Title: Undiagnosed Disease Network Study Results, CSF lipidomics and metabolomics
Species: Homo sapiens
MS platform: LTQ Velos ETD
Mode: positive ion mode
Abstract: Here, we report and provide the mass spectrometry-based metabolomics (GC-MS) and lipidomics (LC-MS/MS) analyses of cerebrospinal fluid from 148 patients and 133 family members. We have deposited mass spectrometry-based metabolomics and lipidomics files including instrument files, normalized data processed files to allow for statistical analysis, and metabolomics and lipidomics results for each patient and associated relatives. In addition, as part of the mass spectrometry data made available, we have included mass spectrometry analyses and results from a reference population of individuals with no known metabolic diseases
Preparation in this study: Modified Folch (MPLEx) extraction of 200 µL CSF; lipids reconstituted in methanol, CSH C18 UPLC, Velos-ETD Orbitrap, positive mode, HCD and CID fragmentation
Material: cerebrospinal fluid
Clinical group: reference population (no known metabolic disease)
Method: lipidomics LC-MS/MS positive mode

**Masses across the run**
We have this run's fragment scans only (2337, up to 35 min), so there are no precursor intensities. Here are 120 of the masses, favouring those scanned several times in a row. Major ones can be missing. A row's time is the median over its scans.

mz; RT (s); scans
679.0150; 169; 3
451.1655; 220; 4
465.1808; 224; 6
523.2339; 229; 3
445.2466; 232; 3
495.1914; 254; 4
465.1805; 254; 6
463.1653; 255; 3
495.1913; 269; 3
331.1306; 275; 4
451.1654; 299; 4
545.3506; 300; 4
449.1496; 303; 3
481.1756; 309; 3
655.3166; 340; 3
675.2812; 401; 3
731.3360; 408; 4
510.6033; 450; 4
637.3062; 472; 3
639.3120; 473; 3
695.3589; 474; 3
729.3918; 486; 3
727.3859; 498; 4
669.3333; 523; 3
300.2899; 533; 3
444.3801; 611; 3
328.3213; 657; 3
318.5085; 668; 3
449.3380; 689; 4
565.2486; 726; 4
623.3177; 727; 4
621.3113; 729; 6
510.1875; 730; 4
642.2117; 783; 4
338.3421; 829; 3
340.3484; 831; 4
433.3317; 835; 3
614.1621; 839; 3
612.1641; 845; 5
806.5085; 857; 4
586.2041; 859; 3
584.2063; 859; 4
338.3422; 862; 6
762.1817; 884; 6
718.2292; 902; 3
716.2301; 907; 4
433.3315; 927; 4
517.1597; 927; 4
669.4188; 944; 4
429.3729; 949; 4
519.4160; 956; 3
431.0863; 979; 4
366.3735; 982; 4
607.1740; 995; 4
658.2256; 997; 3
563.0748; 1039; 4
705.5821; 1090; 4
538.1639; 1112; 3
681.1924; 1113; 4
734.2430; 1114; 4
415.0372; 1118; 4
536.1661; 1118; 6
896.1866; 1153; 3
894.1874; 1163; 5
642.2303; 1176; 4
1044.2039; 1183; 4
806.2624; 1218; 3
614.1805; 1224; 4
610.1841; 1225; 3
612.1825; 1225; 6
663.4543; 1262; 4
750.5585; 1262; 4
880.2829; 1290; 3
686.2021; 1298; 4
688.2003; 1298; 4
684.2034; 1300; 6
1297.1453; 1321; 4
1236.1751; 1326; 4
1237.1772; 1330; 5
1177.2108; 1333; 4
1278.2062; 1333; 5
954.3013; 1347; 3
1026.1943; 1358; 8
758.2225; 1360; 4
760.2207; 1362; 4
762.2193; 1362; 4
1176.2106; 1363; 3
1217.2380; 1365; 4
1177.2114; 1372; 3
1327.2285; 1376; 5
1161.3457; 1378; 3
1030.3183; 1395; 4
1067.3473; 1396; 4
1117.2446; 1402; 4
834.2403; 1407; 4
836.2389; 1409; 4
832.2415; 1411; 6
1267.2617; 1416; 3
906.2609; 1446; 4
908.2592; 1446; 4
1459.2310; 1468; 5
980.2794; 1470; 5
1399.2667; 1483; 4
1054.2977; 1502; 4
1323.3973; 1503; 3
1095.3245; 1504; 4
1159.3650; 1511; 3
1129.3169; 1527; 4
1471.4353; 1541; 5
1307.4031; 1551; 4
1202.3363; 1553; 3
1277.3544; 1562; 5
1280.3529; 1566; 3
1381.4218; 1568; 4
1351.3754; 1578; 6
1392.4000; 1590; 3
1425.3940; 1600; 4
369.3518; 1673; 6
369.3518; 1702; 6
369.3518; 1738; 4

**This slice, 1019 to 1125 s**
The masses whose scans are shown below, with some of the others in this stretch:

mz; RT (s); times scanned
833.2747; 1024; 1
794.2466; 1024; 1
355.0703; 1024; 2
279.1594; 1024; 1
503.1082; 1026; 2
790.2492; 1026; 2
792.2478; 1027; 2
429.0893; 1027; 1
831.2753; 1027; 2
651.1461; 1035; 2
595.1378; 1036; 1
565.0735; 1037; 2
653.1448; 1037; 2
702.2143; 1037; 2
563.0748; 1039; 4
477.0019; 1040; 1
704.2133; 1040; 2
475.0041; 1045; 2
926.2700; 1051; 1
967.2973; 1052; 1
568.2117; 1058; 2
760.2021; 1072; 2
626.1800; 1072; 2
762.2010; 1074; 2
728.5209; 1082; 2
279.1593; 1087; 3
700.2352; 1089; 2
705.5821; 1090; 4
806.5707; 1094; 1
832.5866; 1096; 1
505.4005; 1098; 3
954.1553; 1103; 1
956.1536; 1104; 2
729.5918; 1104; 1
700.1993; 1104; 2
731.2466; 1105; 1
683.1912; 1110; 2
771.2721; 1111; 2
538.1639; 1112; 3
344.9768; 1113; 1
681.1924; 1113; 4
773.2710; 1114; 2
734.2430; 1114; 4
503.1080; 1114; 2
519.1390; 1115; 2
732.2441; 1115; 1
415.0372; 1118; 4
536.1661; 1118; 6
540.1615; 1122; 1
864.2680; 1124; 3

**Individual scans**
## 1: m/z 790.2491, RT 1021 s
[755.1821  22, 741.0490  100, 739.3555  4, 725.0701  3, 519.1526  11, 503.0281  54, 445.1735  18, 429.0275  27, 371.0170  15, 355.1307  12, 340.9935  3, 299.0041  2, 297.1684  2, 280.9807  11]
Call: Reads as siloxane background ion. A better scan would help confirm this. Estimated probability 0.93.

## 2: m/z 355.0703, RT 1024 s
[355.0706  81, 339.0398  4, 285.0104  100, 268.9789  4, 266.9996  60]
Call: Reads as siloxane background ion. Estimated probability 0.95.

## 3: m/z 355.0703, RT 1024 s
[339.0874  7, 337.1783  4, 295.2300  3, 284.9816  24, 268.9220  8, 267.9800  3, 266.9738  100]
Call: Reads as inorganic or metal-containing ion. Estimated probability 0.80.

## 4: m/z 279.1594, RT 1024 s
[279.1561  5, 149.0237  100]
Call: C16H23O4+; most likely C16H22O4 as [M+H]+. No structure assigned. Estimated probability 0.80. Class: Benzene and substituted derivatives.
Possible structures for C16H22O4 [M+H]+ (probability): Dibutyl phthalate, CCCCOC(=O)c1ccccc1C(=O)OCCCC: 34% | Diisobutyl phthalate, CC(C)COC(=O)c1ccccc1C(=O)OCC(C)C: 7% | Octyl hydrogen phthalate, CCCCCCCCOC(=O)c1ccccc1C(=O)O: 5% | other: 54%
Fragment ions: 279.1561: C16H23O4+ (precursor) | 149.0237: C8H5O3+

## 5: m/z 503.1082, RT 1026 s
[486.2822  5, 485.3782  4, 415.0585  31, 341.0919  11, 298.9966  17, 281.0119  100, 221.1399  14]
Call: Reads as siloxane background ion. A better scan would help confirm this. Estimated probability 0.93.

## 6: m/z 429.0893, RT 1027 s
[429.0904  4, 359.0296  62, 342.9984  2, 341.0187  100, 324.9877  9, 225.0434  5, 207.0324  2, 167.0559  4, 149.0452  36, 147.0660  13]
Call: Reads as siloxane background ion. Estimated probability 0.95.

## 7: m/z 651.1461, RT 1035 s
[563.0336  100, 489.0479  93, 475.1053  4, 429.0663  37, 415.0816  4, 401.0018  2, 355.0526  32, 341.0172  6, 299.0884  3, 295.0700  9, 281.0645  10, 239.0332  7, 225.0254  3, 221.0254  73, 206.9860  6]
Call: Reads as siloxane background ion. A better scan would help confirm this. Estimated probability 0.93.

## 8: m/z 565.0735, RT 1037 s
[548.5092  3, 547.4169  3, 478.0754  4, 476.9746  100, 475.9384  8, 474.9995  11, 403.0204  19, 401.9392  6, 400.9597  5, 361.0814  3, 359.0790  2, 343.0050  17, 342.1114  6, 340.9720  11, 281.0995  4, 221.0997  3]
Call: Reads as siloxane background ion. A better scan would help confirm this. Estimated probability 0.93.

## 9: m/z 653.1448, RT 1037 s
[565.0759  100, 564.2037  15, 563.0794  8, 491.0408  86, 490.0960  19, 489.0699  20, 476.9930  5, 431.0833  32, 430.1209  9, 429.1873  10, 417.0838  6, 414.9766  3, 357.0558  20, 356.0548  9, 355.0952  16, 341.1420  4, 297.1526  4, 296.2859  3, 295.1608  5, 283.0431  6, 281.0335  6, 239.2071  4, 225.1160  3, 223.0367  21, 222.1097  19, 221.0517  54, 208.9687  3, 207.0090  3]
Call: Reads as siloxane background ion. A better scan would help confirm this. Estimated probability 0.93.

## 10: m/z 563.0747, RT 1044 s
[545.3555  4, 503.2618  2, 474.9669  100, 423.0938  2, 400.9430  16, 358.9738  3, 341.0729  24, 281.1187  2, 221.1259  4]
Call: Reads as inorganic or metal-containing ion. A better scan would help confirm this. Estimated probability 0.78.

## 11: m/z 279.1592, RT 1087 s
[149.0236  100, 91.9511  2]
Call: C16H23O4+; most likely C16H22O4 as [M+H]+. No structure assigned. Estimated probability 0.95.
Possible structures for C16H22O4 [M+H]+ (probability): Dibutyl phthalate, CCCCOC(=O)c1ccccc1C(=O)OCCCC: 33% | Octyl hydrogen phthalate, CCCCCCCCOC(=O)c1ccccc1C(=O)O: 6% | Diisobutyl phthalate, CC(C)COC(=O)c1ccccc1C(=O)OCC(C)C: 6% | other: 55%
Fragment ions: 149.0236: C8H5O3+

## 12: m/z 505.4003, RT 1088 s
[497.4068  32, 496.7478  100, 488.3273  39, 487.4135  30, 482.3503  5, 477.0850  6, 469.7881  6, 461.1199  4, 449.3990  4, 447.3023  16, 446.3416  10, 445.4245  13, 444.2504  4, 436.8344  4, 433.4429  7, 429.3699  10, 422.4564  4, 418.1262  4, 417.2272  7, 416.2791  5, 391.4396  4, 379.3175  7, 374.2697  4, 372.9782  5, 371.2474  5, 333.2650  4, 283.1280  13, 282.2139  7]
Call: Best ion formula, uncertain: C30H53N2O4+. A better scan would help confirm this. Some main peaks are unassigned, so the spectrum may be mixed.

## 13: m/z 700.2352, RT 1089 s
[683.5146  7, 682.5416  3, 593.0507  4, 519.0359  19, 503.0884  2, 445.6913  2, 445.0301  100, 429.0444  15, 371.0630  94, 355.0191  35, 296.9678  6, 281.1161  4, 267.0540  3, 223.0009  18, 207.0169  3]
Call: Reads as siloxane background ion. A better scan would help confirm this. Estimated probability 0.93.

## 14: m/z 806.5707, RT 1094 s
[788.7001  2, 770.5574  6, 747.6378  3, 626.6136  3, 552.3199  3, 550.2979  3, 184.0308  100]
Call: C46H81NO8P+; most likely C46H80NO8P as [M+H]+. No structure assigned. Estimated probability 0.79. Class: Glycerophospholipids. A better scan would help confirm this.

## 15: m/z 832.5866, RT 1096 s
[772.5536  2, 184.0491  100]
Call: Best ion formula, uncertain: C48H83NO8P+. Estimated probability 0.63.

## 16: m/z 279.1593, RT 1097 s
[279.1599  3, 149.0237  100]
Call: C16H23O4+; most likely C16H22O4 as [M+H]+. No structure assigned. Estimated probability 0.97.
Fragment ions: 279.1599: C16H23O4+ (precursor) | 149.0237: C8H5O3+

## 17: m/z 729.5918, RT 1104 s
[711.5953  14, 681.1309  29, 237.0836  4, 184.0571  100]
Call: Best ion formula, uncertain: C41H82N2O6P+. A better scan would help confirm this. Some main peaks are unassigned, so the spectrum may be mixed.

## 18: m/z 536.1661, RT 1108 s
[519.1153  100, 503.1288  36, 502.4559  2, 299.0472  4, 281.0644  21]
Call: Reads as siloxane background ion. A better scan would help confirm this. Estimated probability 0.93.

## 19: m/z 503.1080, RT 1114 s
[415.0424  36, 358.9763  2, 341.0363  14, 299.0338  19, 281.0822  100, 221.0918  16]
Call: Reads as siloxane background ion. A better scan would help confirm this. Estimated probability 0.93.

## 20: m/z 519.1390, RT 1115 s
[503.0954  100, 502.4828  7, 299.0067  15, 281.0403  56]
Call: Reads as siloxane background ion. A better scan would help confirm this. Estimated probability 0.93.

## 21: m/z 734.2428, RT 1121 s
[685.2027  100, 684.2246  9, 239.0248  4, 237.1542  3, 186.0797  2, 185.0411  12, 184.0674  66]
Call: Formula: undetermined. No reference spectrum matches.

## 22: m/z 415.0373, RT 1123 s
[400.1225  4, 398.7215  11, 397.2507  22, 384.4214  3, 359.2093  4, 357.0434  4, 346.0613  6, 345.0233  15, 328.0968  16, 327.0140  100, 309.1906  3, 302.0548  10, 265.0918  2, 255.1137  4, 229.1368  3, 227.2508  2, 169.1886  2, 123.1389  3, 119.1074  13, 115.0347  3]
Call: Reads as inorganic or metal-containing ion. A better scan would help confirm this. Estimated probability 0.78.

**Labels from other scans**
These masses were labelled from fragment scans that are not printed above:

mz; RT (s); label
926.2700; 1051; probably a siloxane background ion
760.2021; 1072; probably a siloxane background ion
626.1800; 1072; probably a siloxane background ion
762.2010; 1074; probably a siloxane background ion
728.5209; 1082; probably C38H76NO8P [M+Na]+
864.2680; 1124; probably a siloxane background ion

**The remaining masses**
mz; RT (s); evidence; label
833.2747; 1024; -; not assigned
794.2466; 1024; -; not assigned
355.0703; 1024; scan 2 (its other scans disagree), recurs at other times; probably a siloxane background ion (perhaps background, or a peak's tail)
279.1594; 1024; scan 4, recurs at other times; probably C16H22O4 [M+H]+ (perhaps background, or a peak's tail)
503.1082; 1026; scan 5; probably a siloxane background ion
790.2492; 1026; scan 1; probably a siloxane background ion
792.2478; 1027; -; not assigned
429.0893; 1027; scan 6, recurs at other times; probably a siloxane background ion (perhaps background, or a peak's tail)
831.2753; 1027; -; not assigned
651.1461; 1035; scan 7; probably a siloxane background ion
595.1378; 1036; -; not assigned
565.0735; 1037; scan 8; probably a siloxane background ion
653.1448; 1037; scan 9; probably a siloxane background ion
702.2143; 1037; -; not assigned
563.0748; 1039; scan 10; probably an inorganic or metal-containing ion
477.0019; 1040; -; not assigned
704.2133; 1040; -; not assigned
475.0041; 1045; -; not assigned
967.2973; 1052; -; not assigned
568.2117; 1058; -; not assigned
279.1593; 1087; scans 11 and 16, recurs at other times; probably C16H22O4 [M+H]+ (perhaps background, or a peak's tail)
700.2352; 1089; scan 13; probably a siloxane background ion
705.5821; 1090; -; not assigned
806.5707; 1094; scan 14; probably C46H80NO8P [M+H]+
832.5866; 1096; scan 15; tentatively C48H83NO8P+
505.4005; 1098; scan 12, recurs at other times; tentatively C30H53N2O4+ (the spectrum may be mixed) (perhaps background, or a peak's tail)
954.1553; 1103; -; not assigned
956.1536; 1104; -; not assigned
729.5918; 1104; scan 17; tentatively C41H82N2O6P+ (the spectrum may be mixed)
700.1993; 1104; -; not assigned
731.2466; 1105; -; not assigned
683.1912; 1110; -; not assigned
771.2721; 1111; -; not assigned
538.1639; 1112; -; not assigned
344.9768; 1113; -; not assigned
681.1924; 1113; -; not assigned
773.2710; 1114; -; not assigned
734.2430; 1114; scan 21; not assigned
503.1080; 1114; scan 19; probably a siloxane background ion
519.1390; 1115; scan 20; probably a siloxane background ion
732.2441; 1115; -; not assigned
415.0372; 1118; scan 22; probably an inorganic or metal-containing ion
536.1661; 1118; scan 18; probably a siloxane background ion
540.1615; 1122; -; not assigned